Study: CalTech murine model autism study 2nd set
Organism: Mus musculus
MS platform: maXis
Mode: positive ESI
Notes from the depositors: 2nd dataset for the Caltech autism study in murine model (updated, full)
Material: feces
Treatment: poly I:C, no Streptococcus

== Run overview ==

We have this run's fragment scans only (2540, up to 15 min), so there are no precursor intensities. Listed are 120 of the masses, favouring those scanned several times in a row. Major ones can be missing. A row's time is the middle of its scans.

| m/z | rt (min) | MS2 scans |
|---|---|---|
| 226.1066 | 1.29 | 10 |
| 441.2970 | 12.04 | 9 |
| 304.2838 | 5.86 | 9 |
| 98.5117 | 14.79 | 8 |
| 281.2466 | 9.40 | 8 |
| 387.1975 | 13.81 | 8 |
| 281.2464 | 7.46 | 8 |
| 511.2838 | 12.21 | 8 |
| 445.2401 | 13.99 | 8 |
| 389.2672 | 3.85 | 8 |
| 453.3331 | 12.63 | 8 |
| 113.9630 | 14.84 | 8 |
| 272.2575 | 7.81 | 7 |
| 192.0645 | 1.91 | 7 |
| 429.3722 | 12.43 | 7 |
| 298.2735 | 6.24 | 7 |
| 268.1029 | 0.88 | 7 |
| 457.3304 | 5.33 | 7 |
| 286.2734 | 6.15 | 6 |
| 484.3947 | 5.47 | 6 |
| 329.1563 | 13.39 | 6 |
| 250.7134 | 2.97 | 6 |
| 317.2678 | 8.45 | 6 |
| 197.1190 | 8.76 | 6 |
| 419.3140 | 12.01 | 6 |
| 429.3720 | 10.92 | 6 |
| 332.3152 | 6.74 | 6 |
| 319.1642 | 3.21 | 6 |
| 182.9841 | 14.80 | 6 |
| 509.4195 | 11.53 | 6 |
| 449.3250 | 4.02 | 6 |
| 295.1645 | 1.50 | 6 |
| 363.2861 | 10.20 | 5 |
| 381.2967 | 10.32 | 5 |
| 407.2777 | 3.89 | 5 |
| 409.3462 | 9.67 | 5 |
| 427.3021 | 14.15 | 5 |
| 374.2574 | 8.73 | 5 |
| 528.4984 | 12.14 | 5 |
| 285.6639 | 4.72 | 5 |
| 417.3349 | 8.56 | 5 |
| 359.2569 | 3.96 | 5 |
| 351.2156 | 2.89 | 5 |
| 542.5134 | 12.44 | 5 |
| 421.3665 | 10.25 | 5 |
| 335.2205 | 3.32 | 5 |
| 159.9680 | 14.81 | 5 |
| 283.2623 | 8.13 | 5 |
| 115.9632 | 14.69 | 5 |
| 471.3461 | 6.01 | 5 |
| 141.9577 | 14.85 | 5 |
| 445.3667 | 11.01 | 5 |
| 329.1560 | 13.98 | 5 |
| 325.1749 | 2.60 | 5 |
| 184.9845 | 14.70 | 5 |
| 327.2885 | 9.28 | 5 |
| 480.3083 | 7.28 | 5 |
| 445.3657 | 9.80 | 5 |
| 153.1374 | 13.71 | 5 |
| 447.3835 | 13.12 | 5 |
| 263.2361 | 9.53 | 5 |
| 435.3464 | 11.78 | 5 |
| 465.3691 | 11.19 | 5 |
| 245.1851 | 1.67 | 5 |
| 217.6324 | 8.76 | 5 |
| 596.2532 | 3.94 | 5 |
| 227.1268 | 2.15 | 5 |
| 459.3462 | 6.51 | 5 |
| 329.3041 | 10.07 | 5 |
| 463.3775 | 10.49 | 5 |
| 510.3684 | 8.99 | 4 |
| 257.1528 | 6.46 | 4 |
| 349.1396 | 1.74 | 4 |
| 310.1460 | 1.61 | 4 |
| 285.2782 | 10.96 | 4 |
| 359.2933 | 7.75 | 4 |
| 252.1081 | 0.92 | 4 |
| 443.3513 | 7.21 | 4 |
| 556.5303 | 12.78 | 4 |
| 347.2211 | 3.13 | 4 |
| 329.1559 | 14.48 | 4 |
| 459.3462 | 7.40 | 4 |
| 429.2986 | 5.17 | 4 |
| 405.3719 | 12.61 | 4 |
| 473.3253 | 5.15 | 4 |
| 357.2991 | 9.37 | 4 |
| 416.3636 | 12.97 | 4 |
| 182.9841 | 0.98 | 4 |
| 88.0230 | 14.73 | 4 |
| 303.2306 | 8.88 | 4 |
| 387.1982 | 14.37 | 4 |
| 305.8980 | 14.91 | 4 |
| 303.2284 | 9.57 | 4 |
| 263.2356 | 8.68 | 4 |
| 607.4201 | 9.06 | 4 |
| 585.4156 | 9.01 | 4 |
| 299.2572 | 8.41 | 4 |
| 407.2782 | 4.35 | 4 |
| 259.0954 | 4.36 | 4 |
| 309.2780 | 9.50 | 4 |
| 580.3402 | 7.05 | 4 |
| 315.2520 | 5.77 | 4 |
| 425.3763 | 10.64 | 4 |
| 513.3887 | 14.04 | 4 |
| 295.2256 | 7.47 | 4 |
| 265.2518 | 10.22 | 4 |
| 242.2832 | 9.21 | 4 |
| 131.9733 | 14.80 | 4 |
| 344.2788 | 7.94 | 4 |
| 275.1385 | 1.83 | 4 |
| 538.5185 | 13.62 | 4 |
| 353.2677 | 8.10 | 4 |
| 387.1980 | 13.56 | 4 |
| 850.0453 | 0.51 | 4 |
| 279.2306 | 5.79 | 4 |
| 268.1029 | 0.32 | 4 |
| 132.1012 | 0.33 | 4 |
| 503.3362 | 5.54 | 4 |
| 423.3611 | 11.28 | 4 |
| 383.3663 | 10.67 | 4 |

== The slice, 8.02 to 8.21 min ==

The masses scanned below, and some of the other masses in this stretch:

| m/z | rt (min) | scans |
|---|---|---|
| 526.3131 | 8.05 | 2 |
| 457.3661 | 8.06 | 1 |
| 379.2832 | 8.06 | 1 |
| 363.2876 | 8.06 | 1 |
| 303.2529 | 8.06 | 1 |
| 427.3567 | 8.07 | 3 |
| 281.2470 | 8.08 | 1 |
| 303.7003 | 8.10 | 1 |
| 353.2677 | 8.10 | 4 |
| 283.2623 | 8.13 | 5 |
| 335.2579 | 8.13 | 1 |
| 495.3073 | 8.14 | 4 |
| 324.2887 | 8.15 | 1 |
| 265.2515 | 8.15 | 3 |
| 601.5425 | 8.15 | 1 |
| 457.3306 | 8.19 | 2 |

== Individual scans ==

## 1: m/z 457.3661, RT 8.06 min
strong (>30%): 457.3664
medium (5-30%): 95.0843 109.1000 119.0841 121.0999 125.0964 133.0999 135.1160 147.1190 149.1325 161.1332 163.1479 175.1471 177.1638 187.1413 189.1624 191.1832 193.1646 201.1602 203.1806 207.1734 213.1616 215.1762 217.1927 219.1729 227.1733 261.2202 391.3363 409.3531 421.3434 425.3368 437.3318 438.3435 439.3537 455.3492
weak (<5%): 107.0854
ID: The ion is C30H49O3+. A better scan would help confirm this.

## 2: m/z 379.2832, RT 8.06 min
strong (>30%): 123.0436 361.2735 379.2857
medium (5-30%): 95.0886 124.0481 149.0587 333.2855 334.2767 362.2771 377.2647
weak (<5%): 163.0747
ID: Ion formula probably C23H39O4+. A better scan would help confirm this. Confidence 0.82.
Peak assignments:
  123.0436 C7H7O2+
  149.0587 C9H9O2+
  163.0747 C10H11O2+
  361.2735 C23H37O3+
  379.2857 C23H39O4+ precursor

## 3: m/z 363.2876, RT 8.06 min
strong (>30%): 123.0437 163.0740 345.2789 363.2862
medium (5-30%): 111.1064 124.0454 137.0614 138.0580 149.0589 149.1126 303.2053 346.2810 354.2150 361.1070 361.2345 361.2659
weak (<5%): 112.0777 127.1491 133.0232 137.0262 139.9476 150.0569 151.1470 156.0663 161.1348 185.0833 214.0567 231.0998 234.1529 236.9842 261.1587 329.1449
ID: Ion C23H39O3+, likely [M+H]+ of C23H38O3; structure open. Confidence 0.81.
Peak assignments:
  123.0437 C7H7O2+
  149.0589 C9H9O2+
  151.1470 C11H19+
  163.0740 C10H11O2+
  363.2862 C23H39O3+ precursor
Candidates for C23H38O3 [M+H]+, with the chance of each:
  0.05 2-[(Z,2R)-2-hydroxyheptadec-8-enyl]benzene-1,4-diol, CCCCCCCCC=CCCCCCC(O)Cc1cc(O)ccc1O
  0.05 5-[(Z,11S)-11-hydroxyheptadec-8-enyl]benzene-1,3-diol, CCCCCCC(O)CC=CCCCCCCCc1cc(O)cc(O)c1
  0.04 Hansfordiol E, CC(O)CCCCCCC=CCCCCCCCc1cc(O)cc(O)c1
  0.86 other

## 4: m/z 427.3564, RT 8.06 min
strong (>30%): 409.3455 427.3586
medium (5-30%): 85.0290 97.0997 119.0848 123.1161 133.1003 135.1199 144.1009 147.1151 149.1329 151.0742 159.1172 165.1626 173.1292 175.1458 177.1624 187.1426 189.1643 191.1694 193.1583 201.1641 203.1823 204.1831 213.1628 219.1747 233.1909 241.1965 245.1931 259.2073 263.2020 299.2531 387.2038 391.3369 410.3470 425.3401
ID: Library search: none. No confident formula. Mass differences fit H2O to 409.3455. Small ions: 165.1626 C12H21+, 133.1003 C10H13+, 123.1161 C9H15+, 119.0848 C9H11+.

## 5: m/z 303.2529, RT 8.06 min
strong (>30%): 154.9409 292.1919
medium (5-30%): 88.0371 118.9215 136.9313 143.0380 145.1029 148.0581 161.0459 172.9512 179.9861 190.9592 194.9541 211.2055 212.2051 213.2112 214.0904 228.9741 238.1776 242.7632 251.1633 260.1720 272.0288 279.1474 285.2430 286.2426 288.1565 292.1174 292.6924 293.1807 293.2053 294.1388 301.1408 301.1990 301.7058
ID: Ion formula probably C17H35O4+. Much of the strong signal is not assigned to this ion.

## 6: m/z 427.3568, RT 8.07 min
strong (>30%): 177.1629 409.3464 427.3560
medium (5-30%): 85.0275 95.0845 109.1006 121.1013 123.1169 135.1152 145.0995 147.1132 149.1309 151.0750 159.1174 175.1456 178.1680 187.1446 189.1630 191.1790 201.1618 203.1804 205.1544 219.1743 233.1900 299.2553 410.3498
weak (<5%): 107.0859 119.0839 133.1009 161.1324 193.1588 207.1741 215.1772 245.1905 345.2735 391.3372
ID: The ion is C29H47O2+.

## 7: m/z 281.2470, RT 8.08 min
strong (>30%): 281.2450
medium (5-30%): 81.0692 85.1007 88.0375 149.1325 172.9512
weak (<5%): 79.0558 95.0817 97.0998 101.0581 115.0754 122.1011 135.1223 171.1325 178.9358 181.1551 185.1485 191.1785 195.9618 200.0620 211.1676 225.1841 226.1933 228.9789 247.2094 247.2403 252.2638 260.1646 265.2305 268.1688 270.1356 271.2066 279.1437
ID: Ion formula probably C18H33O2+.

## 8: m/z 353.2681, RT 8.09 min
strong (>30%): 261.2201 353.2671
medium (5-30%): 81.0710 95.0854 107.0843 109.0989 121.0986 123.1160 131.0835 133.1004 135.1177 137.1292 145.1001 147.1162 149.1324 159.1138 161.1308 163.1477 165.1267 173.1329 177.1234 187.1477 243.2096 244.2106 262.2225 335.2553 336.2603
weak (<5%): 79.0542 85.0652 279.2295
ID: A weak lead: MG 18:3, C21H36O4, [M+H]+. Confidence 0.52.
Peak assignments:
  79.0542 C6H7+
  85.0652 C5H9O+
  95.0854 C7H11+
  107.0843 C8H11+
  123.1160 C9H15+
  133.1004 C10H13+
  145.1001 C11H13+
  147.1162 C11H15+
  149.1324 C11H17+
  161.1308 C12H17+
  163.1477 C12H19+
  165.1267 C11H17O+
  187.1477 C14H19+
  243.2096 C18H27+
  261.2201 C18H29O+
  279.2295 C18H31O2+
  335.2553 C21H35O3+
  353.2671 C21H37O4+ precursor

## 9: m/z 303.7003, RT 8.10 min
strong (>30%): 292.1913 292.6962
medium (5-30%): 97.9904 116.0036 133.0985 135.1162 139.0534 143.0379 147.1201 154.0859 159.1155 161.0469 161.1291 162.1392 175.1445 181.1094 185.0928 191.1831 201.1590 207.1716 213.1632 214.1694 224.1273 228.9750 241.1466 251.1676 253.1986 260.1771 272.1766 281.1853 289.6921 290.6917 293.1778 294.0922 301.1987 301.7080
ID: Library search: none. No confident formula.

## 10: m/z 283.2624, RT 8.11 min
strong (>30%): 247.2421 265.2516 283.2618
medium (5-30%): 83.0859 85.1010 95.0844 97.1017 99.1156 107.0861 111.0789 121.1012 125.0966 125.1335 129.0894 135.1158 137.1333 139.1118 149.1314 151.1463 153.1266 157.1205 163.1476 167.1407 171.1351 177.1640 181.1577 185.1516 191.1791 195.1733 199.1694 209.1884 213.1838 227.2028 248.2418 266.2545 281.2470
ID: A weak lead: FA 18:1, C18H34O2, [M+H]+. A better scan would help confirm this. Confidence 0.52.
Peak assignments:
  83.0859 C6H11+
  85.1010 C6H13+
  95.0844 C7H11+
  99.1156 C7H15+
  111.0789 C7H11O+
  121.1012 C9H13+
  135.1158 C10H15+
  139.1118 C9H15O+
  149.1314 C11H17+
  153.1266 C10H17O+
  181.1577 C12H21O+
  195.1733 C13H23O+
  209.1884 C14H25O+
  213.1838 C13H25O2+
  265.2516 C18H33O+
  283.2618 C18H35O2+ precursor

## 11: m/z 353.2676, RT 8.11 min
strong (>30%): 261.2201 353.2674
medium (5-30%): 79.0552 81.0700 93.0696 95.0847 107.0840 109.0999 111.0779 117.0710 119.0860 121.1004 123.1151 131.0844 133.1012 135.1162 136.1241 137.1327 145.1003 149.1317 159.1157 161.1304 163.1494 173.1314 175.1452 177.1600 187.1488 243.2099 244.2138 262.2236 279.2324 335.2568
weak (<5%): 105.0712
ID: A weak lead: MG 18:3, C21H36O4, [M+H]+. Confidence 0.63.
Peak assignments:
  81.0700 C6H9+
  93.0696 C7H9+
  95.0847 C7H11+
  107.0840 C8H11+
  109.0999 C8H13+
  121.1004 C9H13+
  131.0844 C10H11+
  133.1012 C10H13+
  135.1162 C10H15+
  137.1327 C10H17+
  145.1003 C11H13+
  149.1317 C11H17+
  159.1157 C12H15+
  173.1314 C13H17+
  243.2099 C18H27+
  261.2201 C18H29O+
  335.2568 C21H35O3+
  353.2674 C21H37O4+ precursor

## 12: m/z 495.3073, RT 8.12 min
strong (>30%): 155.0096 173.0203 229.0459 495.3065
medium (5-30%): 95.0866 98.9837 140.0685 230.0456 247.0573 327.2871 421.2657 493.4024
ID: Probably LPG O-18:2, C24H47O8P, as [M+H]+. Confidence 0.74.
Peak assignments:
  98.9837 H4O4P+
  155.0096 C3H8O5P+
  173.0203 C3H10O6P+
  229.0459 C6H14O7P+
  247.0573 C6H16O8P+
  327.2871 C20H39O3+
  495.3065 C24H48O8P+ precursor

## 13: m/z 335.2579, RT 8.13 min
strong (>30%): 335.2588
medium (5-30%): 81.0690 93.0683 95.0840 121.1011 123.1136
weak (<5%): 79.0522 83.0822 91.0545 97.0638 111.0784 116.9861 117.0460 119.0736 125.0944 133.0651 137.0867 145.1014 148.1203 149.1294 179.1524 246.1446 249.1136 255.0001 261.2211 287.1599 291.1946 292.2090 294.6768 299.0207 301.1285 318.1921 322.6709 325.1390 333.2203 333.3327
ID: Elutes with scan 8, and the two masses fit one molecule, C21H36O4, as [M+H]+ there and [M+H-H2O]+ here. Without that clue: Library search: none. No confident formula. Small ions: 121.1011 C9H13+, 81.0690 C6H9+.

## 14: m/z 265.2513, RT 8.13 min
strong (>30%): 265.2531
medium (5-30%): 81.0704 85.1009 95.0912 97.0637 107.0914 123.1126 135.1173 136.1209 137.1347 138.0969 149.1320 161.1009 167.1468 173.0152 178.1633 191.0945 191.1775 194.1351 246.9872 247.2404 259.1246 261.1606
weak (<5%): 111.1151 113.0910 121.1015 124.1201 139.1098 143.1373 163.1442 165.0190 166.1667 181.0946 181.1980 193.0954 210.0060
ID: Elutes with scan 10, and together they fit one molecule, C18H34O2, as [M+H]+ there and [M+H-H2O]+ here. Going by this scan only: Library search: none. No confident formula. Mass differences fit H2O to 247.2404. Small ions: 149.1320 C11H17+, 85.1009 C6H13+.

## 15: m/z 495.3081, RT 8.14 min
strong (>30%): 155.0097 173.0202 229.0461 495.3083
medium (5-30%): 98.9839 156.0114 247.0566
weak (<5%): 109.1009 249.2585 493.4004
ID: Probably LPG O-18:2, C24H47O8P, as [M+H]+. Confidence 0.75.
Peak assignments:
  98.9839 H4O4P+
  109.1009 C8H13+
  155.0097 C3H8O5P+
  173.0202 C3H10O6P+
  229.0461 C6H14O7P+
  247.0566 C6H16O8P+
  495.3083 C24H48O8P+ precursor

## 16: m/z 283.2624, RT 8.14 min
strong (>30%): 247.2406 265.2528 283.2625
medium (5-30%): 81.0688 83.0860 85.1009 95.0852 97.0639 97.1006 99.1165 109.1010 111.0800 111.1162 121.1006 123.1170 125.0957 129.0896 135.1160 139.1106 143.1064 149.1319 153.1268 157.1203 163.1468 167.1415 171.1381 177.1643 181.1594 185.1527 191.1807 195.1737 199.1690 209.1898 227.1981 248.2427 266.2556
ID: The ion is C18H35O2+. Confidence 1.00.
Peak assignments:
  81.0688 C6H9+
  83.0860 C6H11+
  85.1009 C6H13+
  95.0852 C7H11+
  97.0639 C6H9O+
  97.1006 C7H13+
  99.1165 C7H15+
  109.1010 C8H13+
  111.0800 C7H11O+
  111.1162 C8H15+
  121.1006 C9H13+
  123.1170 C9H15+
  125.0957 C8H13O+
  129.0896 C7H13O2+
  135.1160 C10H15+
  139.1106 C9H15O+
  143.1064 C8H15O2+
  149.1319 C11H17+
  153.1268 C10H17O+
  167.1415 C11H19O+
  185.1527 C11H21O2+
  195.1737 C13H23O+
  199.1690 C12H23O2+
  209.1898 C14H25O+
  247.2406 C18H31+
  283.2625 C18H35O2+ precursor

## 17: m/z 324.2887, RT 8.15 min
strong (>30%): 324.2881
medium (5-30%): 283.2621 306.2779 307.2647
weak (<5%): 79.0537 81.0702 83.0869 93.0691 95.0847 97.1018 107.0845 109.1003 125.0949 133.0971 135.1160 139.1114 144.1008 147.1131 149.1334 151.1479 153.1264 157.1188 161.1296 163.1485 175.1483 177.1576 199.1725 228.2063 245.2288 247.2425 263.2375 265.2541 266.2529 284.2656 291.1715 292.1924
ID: The ion is C20H38NO2+. A better scan would help confirm this. Confidence 0.96.
Peak assignments:
  79.0537 C6H7+
  81.0702 C6H9+
  93.0691 C7H9+
  95.0847 C7H11+
  107.0845 C8H11+
  109.1003 C8H13+
  125.0949 C8H13O+
  135.1160 C10H15+
  139.1114 C9H15O+
  144.1008 C7H14NO2+
  151.1479 C11H19+
  153.1264 C10H17O+
  175.1483 C13H19+
  283.2621 C18H35O2+
  306.2779 C20H36NO+
  324.2881 C20H38NO2+ precursor

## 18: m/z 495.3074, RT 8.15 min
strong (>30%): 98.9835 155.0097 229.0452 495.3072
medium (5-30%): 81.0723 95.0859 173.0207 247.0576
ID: Probably LPG O-18:2, C24H47O8P, as [M+H]+. Confidence 0.74.
Peak assignments:
  95.0859 C7H11+
  98.9835 H4O4P+
  155.0097 C3H8O5P+
  173.0207 C3H10O6P+
  229.0452 C6H14O7P+
  247.0576 C6H16O8P+
  495.3072 C24H48O8P+ precursor

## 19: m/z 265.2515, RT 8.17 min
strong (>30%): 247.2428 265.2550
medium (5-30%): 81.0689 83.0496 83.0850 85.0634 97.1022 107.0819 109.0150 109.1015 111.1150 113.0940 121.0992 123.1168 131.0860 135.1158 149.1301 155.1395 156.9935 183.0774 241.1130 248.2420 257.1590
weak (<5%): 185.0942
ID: Comes out with scan 10, and the two masses fit one molecule, C18H34O2, as [M+H]+ there and [M+H-H2O]+ here. From this scan alone: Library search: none. No confident formula. Small ions: 135.1158 C10H15+, 123.1168 C9H15+, 83.0850 C6H11+, 81.0689 C6H9+.

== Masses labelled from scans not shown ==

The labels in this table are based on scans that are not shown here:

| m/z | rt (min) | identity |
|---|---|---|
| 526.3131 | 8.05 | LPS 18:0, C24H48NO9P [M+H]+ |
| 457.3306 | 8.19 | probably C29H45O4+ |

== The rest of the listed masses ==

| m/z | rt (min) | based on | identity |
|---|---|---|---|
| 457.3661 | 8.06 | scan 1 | probably C30H49O3+ |
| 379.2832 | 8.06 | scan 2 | tentatively C23H39O4+ |
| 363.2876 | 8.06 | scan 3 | probably C23H38O3 [M+H]+ |
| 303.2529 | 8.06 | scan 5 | tentatively C17H35O4+ (the spectrum may be mixed) |
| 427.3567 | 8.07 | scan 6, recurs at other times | probably C29H47O2+ (perhaps background, or a peak's tail) |
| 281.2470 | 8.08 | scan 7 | tentatively C18H33O2+ |
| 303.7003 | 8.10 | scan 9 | not assigned |
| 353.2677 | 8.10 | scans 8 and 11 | tentatively MG 18:3, C21H36O4 [M+H]+ |
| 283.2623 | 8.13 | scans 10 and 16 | tentatively FA 18:1, C18H34O2 [M+H]+ |
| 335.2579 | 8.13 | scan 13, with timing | probably [M+H-H2O]+ of the molecule that gives 353.2677 (tentatively MG 18:3) |
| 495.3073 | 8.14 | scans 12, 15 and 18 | likely LPG O-18:2, C24H47O8P [M+H]+ |
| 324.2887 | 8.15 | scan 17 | probably C20H38NO2+ |
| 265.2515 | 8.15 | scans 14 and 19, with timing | probably [M+H-H2O]+ of the molecule that gives 283.2623 (tentatively FA 18:1) |
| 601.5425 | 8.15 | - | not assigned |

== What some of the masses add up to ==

- At 8.10 min, 2 masses probably come from one molecule, tentatively MG 18:3 (C21H36O4): 353.2677 [M+H]+ and 335.2579 [M+H-H2O]+.
- At 8.13 min, 2 masses probably come from one molecule, tentatively FA 18:1 (C18H34O2): 283.2623 [M+H]+ and 265.2515 [M+H-H2O]+.